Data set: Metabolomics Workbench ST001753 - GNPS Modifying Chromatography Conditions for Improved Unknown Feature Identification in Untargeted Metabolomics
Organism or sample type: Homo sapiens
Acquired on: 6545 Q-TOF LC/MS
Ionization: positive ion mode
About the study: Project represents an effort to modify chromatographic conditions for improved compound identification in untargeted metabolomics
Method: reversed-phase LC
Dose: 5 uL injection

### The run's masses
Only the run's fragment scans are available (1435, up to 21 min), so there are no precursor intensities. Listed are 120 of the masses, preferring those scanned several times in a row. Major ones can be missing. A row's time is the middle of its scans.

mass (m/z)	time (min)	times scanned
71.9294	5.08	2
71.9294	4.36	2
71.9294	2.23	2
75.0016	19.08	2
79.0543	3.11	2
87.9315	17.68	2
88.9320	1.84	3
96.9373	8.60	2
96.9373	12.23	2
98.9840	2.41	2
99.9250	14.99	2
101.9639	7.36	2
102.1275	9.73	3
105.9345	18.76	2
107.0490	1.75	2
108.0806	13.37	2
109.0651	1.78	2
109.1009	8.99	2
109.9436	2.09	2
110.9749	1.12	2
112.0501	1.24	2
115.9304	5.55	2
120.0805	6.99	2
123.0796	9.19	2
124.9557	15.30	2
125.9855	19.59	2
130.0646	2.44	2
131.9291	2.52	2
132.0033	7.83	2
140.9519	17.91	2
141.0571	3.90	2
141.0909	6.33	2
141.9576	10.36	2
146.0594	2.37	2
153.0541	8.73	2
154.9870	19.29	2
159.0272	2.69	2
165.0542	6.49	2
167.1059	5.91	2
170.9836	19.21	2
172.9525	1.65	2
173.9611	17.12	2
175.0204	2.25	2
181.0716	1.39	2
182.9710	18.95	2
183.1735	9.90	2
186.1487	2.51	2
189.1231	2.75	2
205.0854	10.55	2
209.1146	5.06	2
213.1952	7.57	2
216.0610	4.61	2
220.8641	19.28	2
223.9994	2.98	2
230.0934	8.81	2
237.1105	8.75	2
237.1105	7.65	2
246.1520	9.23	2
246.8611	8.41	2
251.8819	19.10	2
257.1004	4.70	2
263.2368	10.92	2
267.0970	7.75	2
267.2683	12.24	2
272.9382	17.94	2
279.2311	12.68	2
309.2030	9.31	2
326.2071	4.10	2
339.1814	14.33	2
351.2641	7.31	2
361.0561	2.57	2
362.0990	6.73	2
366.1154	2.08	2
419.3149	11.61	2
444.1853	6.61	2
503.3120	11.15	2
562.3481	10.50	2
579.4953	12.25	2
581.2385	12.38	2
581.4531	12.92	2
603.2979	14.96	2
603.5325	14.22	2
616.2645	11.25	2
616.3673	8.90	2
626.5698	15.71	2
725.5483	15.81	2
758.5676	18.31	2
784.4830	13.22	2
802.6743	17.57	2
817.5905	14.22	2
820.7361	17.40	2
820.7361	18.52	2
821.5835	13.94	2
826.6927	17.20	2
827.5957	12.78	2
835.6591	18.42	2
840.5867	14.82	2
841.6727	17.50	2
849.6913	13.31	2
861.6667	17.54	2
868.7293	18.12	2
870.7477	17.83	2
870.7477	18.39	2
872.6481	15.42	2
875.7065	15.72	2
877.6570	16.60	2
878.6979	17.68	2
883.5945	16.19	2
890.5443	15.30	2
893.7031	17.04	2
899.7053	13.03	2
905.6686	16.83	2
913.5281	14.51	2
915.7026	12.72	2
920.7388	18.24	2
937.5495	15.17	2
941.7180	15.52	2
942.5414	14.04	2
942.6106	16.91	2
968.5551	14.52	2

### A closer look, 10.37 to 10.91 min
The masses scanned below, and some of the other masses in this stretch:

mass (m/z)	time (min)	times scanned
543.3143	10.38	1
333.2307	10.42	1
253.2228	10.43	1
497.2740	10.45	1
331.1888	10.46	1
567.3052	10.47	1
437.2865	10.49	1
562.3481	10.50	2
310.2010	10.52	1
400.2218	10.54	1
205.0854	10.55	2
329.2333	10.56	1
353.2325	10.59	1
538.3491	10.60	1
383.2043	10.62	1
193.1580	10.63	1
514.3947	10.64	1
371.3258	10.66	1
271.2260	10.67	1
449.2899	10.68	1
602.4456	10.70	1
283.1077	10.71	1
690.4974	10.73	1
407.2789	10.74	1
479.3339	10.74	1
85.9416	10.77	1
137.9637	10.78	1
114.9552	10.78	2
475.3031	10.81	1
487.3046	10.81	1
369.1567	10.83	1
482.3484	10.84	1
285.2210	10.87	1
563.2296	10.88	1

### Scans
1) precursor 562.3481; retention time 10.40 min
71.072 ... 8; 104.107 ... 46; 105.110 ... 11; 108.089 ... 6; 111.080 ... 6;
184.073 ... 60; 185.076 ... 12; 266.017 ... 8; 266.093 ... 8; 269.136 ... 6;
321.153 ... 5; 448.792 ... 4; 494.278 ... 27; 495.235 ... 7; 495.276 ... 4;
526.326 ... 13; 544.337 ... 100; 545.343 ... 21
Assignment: Losses from the precursor: H2O to 544.337, 2 H2O to 526.326. Small ions: 104.107 C5H14NO+. Possible markers: 104.107 (choline). Ranked ion formulas (unconfirmed): C30H48N3O7+, score 0.32; C28H49N3NaO7+, score 0.11. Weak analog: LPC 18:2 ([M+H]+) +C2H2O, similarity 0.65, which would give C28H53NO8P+.

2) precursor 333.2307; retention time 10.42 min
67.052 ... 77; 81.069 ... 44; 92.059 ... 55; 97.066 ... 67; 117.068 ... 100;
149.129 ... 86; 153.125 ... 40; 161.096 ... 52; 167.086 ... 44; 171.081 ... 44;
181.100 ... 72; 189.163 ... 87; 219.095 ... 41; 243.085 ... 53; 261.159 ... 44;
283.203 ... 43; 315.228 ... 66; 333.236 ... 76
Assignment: Small ions: 97.066 C6H9O+.

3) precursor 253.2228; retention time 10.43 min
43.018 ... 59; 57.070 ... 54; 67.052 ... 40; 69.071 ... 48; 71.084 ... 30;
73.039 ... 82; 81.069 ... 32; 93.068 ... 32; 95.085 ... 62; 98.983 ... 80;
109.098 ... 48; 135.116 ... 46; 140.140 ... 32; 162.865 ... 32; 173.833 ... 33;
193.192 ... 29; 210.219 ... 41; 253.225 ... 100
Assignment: Small ions: 43.018 C2H3O+.

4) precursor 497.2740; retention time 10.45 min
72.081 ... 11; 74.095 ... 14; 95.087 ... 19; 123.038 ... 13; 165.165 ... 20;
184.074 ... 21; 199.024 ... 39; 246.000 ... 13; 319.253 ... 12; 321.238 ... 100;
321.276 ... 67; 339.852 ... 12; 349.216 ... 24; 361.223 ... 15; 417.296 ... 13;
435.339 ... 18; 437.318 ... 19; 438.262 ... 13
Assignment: Small ions: 165.165 C12H21+, 72.081 C4H10N+.

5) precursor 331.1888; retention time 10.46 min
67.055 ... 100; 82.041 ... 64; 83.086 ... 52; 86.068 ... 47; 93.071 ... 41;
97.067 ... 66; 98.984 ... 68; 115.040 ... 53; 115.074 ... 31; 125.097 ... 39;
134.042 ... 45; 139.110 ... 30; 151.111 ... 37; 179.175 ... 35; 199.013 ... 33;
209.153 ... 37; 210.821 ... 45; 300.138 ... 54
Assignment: Small ions: 125.097 C8H13O+, 83.086 C6H11+, 67.055 C5H7+.

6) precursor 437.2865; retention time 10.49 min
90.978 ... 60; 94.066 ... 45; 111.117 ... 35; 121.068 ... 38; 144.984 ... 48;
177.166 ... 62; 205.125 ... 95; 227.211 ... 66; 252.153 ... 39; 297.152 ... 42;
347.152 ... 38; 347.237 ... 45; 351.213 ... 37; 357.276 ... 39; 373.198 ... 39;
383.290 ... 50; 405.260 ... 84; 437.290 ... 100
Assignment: Losses from the precursor: CH4O to 405.260. Small ions: 111.117 C8H15+, 94.066 C6H8N+.

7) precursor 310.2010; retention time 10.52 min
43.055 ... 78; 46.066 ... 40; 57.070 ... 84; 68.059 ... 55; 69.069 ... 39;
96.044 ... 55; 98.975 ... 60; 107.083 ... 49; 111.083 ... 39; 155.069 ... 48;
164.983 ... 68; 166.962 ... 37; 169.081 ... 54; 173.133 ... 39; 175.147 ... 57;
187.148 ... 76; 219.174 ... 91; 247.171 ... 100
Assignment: Best ion formula, uncertain: C17H28NO4+.

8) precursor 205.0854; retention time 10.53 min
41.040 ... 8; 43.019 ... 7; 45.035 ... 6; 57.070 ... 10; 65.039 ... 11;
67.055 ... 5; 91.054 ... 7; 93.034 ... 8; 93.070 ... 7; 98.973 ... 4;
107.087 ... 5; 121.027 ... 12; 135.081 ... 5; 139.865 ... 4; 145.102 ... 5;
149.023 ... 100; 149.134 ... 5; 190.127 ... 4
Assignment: Ion formula C12H13O3+; adduct and structure open. Estimated probability 1.00.
Peak assignments:
- m/z 41.040 C3H5+
- m/z 43.019 C2H3O+
- m/z 57.070 C4H9+
- m/z 65.039 C5H5+
- m/z 67.055 C5H7+
- m/z 91.054 C7H7+
- m/z 93.034 C6H5O+
- m/z 93.070 C7H9+
- m/z 107.087 C8H11+
- m/z 121.027 C7H5O2+
- m/z 135.081 C9H11O+
- m/z 149.023 C8H5O3+

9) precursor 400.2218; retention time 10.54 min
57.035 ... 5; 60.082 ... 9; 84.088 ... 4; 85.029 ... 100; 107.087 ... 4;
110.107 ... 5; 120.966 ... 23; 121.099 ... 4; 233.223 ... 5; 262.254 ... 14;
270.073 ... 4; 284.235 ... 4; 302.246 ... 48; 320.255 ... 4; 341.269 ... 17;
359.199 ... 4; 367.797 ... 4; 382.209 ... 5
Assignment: Losses from the precursor: H3PO4 to 302.246. Small ions: 85.029 C4H5O2+, 60.082 C3H10N+. Possible markers: 85.029 (the acylcarnitine marker).

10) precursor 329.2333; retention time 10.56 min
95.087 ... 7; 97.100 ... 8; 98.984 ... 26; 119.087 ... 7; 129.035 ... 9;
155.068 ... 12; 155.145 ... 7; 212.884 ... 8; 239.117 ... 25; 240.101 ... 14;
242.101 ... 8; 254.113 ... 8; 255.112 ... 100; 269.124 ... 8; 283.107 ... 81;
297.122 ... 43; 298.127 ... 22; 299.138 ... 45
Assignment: Small ions: 97.100 C7H13+.

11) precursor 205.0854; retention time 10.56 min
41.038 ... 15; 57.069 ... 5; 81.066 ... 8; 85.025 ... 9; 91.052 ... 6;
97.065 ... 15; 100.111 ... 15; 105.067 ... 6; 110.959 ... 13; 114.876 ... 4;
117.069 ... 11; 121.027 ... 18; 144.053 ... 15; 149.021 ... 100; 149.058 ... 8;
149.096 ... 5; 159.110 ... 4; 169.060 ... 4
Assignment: Ion formula C12H13O3+; adduct and structure open. A better scan would help confirm this. Some main peaks are unassigned, so the spectrum may be mixed.

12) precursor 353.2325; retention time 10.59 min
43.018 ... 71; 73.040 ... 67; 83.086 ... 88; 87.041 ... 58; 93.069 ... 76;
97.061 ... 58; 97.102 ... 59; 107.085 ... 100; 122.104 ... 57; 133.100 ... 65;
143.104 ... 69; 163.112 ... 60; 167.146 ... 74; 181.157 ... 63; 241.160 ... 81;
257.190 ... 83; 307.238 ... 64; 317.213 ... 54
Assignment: Ion formula C20H33O5+; adduct and structure open.

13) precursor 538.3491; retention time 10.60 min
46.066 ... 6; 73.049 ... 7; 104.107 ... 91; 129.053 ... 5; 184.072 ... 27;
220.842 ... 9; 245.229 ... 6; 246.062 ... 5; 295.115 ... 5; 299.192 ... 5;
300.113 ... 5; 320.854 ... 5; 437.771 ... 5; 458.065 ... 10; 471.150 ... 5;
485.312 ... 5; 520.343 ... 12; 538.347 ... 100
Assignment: Likely the lipid LPC 18:1;O (C26H52NO8P, [M+H]+). Estimated probability 0.74.
Peak assignments:
- m/z 46.066 C2H8N+
- m/z 104.107 C5H14NO+
- m/z 129.053 C6H9O3+
- m/z 184.072 C5H15NO4P+
- m/z 520.343 C26H51NO7P+
- m/z 538.347 C26H53NO8P+ precursor

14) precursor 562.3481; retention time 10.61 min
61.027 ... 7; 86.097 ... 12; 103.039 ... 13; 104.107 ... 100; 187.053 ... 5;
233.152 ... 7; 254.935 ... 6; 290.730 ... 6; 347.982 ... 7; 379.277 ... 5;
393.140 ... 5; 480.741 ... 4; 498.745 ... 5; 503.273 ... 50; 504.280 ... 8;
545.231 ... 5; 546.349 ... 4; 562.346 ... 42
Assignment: A weak lead: LPC 18:0;O, C26H54NO8P, [M+Na]+. Estimated probability 0.83.
Peak assignments:
- m/z 86.097 C5H12N+
- m/z 103.039 C4H7O3+
- m/z 104.107 C5H14NO+
- m/z 503.273 C23H45NaO8P+
- m/z 562.346 C26H54NNaO8P+ precursor

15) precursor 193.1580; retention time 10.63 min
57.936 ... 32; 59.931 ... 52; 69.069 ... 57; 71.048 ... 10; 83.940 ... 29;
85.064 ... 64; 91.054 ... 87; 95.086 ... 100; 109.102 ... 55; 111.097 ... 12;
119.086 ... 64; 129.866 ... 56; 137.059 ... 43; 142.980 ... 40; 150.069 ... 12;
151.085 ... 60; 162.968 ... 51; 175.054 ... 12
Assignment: Best ion formula, uncertain: C13H21O+. Estimated probability 0.85.
Peak assignments:
- m/z 69.069 C5H9+
- m/z 71.048 C4H7O+
- m/z 85.064 C5H9O+
- m/z 91.054 C7H7+
- m/z 95.086 C7H11+
- m/z 109.102 C8H13+
- m/z 119.086 C9H11+
Structure candidates for C13H20O [M+H]+, most likely first:
- Damascone, CC=CC(=O)C1=C(C)CCCC1(C)C (0.23)
- Myrac aldehyde, CC(C)=CCCC1=CCC(C=O)CC1 (0.10)
- CC1(C)CCCC2=C1CC(C=O)CC2 (0.08)
- none of these (0.59)

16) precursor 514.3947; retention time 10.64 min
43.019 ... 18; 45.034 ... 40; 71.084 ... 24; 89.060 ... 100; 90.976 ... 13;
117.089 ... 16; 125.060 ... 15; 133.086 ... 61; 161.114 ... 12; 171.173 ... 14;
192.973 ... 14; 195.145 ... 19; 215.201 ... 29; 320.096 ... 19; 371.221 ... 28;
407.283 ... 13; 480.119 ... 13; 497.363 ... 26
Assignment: Ion C25H56NO9+, likely [M+NH4]+ of C25H52O9; structure open. Estimated probability 0.74.
Peak assignments:
- m/z 43.019 C2H3O+
- m/z 45.034 C2H5O+
- m/z 71.084 C5H11+
- m/z 89.060 C4H9O2+
- m/z 125.060 C7H9O2+
- m/z 133.086 C6H13O3+
- m/z 171.173 C11H23O+
- m/z 215.201 C13H27O2+
Structure candidates for C25H52O9 [M+NH4]+, most likely first:
- CCCCCCCCCOCCOCCOCCOCCOCCOCCOCCOCCO (0.46)
- CCCCCCCCCC(O)COCCOCCOCCOCCOCCOCCOCCO (0.04)
- none of these (0.50)

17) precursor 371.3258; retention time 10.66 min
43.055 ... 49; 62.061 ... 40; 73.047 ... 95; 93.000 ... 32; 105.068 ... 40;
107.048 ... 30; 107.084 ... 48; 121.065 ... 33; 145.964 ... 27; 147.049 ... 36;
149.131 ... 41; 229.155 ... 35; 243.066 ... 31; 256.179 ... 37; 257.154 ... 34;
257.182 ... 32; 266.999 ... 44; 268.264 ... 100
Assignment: Small ions: 62.061 C2H8NO+, 43.055 C3H7+.

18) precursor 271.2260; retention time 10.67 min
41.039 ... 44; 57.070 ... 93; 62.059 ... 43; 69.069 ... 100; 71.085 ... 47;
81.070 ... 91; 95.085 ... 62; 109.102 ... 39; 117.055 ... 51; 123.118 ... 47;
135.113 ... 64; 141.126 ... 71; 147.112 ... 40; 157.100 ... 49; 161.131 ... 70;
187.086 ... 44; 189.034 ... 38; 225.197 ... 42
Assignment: Best ion formula, uncertain: C16H31O3+. Estimated probability 0.81.
Peak assignments:
- m/z 41.039 C3H5+
- m/z 57.070 C4H9+
- m/z 69.069 C5H9+
- m/z 71.085 C5H11+
- m/z 81.070 C6H9+
- m/z 95.085 C7H11+
- m/z 109.102 C8H13+
- m/z 117.055 C5H9O3+
- m/z 123.118 C9H15+
- m/z 141.126 C9H17O+

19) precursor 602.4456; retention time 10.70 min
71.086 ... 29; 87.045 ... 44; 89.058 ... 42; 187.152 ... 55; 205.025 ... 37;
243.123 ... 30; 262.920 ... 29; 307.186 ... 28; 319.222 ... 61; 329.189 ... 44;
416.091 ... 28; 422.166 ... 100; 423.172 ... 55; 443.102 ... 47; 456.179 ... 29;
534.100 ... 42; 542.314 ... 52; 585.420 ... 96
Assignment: Losses from the precursor: NH3 to 585.420. Small ions: 71.086 C5H11+.

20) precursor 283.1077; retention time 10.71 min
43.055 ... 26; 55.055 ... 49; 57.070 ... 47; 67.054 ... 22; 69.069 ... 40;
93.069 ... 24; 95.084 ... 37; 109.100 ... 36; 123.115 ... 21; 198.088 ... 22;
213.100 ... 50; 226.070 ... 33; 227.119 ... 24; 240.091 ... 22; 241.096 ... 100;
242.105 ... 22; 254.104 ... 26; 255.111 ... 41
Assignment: Losses from the precursor: CO to 255.111, C2H2O to 241.096. Small ions: 93.069 C7H9+, 69.069 C5H9+, 67.054 C5H7+, 57.070 C4H9+, 55.055 C4H7+, 43.055 C3H7+.

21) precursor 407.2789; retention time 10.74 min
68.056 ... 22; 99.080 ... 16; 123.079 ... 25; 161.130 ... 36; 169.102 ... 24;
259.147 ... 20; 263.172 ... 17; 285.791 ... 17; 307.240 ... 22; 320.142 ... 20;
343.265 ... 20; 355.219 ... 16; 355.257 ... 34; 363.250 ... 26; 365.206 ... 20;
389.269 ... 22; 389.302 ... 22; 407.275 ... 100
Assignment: Best ion formula, uncertain: C24H39O5+. Some main peaks are unassigned, so the spectrum may be mixed.

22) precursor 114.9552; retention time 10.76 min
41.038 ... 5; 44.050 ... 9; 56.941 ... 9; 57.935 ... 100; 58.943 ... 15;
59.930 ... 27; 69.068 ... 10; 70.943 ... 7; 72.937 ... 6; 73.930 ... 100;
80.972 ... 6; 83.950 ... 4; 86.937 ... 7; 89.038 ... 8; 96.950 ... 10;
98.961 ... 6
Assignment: Likely inorganic or metal-containing ion. Estimated probability 0.80.

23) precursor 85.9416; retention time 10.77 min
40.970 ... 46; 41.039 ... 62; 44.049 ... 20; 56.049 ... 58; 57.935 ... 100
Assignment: Unknown.

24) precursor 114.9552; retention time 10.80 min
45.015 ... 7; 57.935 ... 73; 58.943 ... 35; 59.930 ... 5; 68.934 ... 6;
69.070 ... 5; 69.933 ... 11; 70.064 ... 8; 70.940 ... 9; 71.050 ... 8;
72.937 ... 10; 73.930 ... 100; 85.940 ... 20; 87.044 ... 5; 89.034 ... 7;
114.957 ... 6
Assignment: Likely inorganic or metal-containing ion. Estimated probability 0.80.

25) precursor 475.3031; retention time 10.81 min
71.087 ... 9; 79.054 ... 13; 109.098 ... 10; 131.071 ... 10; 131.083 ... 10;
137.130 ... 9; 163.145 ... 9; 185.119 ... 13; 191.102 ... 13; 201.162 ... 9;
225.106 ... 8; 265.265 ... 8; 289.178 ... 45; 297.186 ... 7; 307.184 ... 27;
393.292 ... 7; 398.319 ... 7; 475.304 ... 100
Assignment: Small ions: 131.071 C6H11O3+, 79.054 C6H7+.

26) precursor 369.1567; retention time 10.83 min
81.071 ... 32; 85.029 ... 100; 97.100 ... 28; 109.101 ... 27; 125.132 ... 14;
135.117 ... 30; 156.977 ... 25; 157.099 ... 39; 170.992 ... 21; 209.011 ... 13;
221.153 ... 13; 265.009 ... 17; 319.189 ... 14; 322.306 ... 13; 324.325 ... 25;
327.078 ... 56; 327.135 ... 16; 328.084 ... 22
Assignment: Small ions: 135.117 C10H15+, 125.132 C9H17+, 109.101 C8H13+, 85.029 C4H5O2+, 81.071 C6H9+.

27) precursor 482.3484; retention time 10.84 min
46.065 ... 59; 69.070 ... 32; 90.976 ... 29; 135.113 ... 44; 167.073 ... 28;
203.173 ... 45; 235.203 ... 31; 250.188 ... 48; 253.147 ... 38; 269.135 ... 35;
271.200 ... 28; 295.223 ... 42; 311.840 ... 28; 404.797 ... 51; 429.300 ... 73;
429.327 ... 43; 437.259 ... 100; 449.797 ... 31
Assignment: Small ions: 69.070 C5H9+, 46.065 C2H8N+.

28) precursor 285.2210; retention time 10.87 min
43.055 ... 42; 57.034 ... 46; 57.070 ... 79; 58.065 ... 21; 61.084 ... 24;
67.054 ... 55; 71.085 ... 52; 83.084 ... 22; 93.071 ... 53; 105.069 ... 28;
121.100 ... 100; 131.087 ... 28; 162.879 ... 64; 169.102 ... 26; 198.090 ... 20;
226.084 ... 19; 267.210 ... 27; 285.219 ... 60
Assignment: Ion formula C20H29O+; adduct and structure open. Estimated probability 1.00.
Peak assignments:
- m/z 43.055 C3H7+
- m/z 57.034 C3H5O+
- m/z 57.070 C4H9+
- m/z 67.054 C5H7+
- m/z 71.085 C5H11+
- m/z 105.069 C8H9+
- m/z 121.100 C9H13+
- m/z 169.102 C13H13+
- m/z 267.210 C20H27+
- m/z 285.219 C20H29O+ precursor
Structure candidates, most likely first:
- Lynestrenol, C#CC1(O)CCC2C3CCC4=CCCCC4C3CCC21C as [M+H]+ (0.09)
- Oxendolone, CCC1CC2C3CCC4=CC(=O)CCC4C3CCC2(C)C1O as [M+H-H2O]+ (0.03)
- none of these (0.88)

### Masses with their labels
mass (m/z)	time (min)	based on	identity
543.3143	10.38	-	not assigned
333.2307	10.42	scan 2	not assigned
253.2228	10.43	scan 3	not assigned
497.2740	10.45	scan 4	not assigned
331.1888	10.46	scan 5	not assigned
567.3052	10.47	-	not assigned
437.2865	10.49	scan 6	not assigned
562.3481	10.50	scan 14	tentatively LPC 18:0;O, C26H54NO8P [M+Na]+
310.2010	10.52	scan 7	tentatively C17H28NO4+
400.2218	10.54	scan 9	not assigned
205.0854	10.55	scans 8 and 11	C12H13O3+
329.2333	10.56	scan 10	not assigned
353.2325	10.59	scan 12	probably C20H33O5+
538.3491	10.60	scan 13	likely LPC 18:1;O, C26H52NO8P [M+H]+
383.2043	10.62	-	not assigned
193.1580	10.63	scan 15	tentatively C13H21O+
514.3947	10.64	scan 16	probably C25H52O9 [M+NH4]+
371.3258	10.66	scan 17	not assigned
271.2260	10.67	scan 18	tentatively C16H31O3+
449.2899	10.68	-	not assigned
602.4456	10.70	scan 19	not assigned
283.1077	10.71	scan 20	not assigned
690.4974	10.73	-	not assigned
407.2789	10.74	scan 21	tentatively C24H39O5+ (the spectrum may be mixed)
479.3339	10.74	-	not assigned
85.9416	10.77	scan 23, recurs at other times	not assigned (perhaps background, or a peak's tail)
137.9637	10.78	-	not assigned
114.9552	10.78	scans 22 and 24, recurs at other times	probably an inorganic or metal-containing ion (perhaps background, or a peak's tail)
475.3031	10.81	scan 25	not assigned
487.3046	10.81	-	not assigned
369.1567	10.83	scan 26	not assigned
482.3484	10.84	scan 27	not assigned
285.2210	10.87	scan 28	C20H29O+
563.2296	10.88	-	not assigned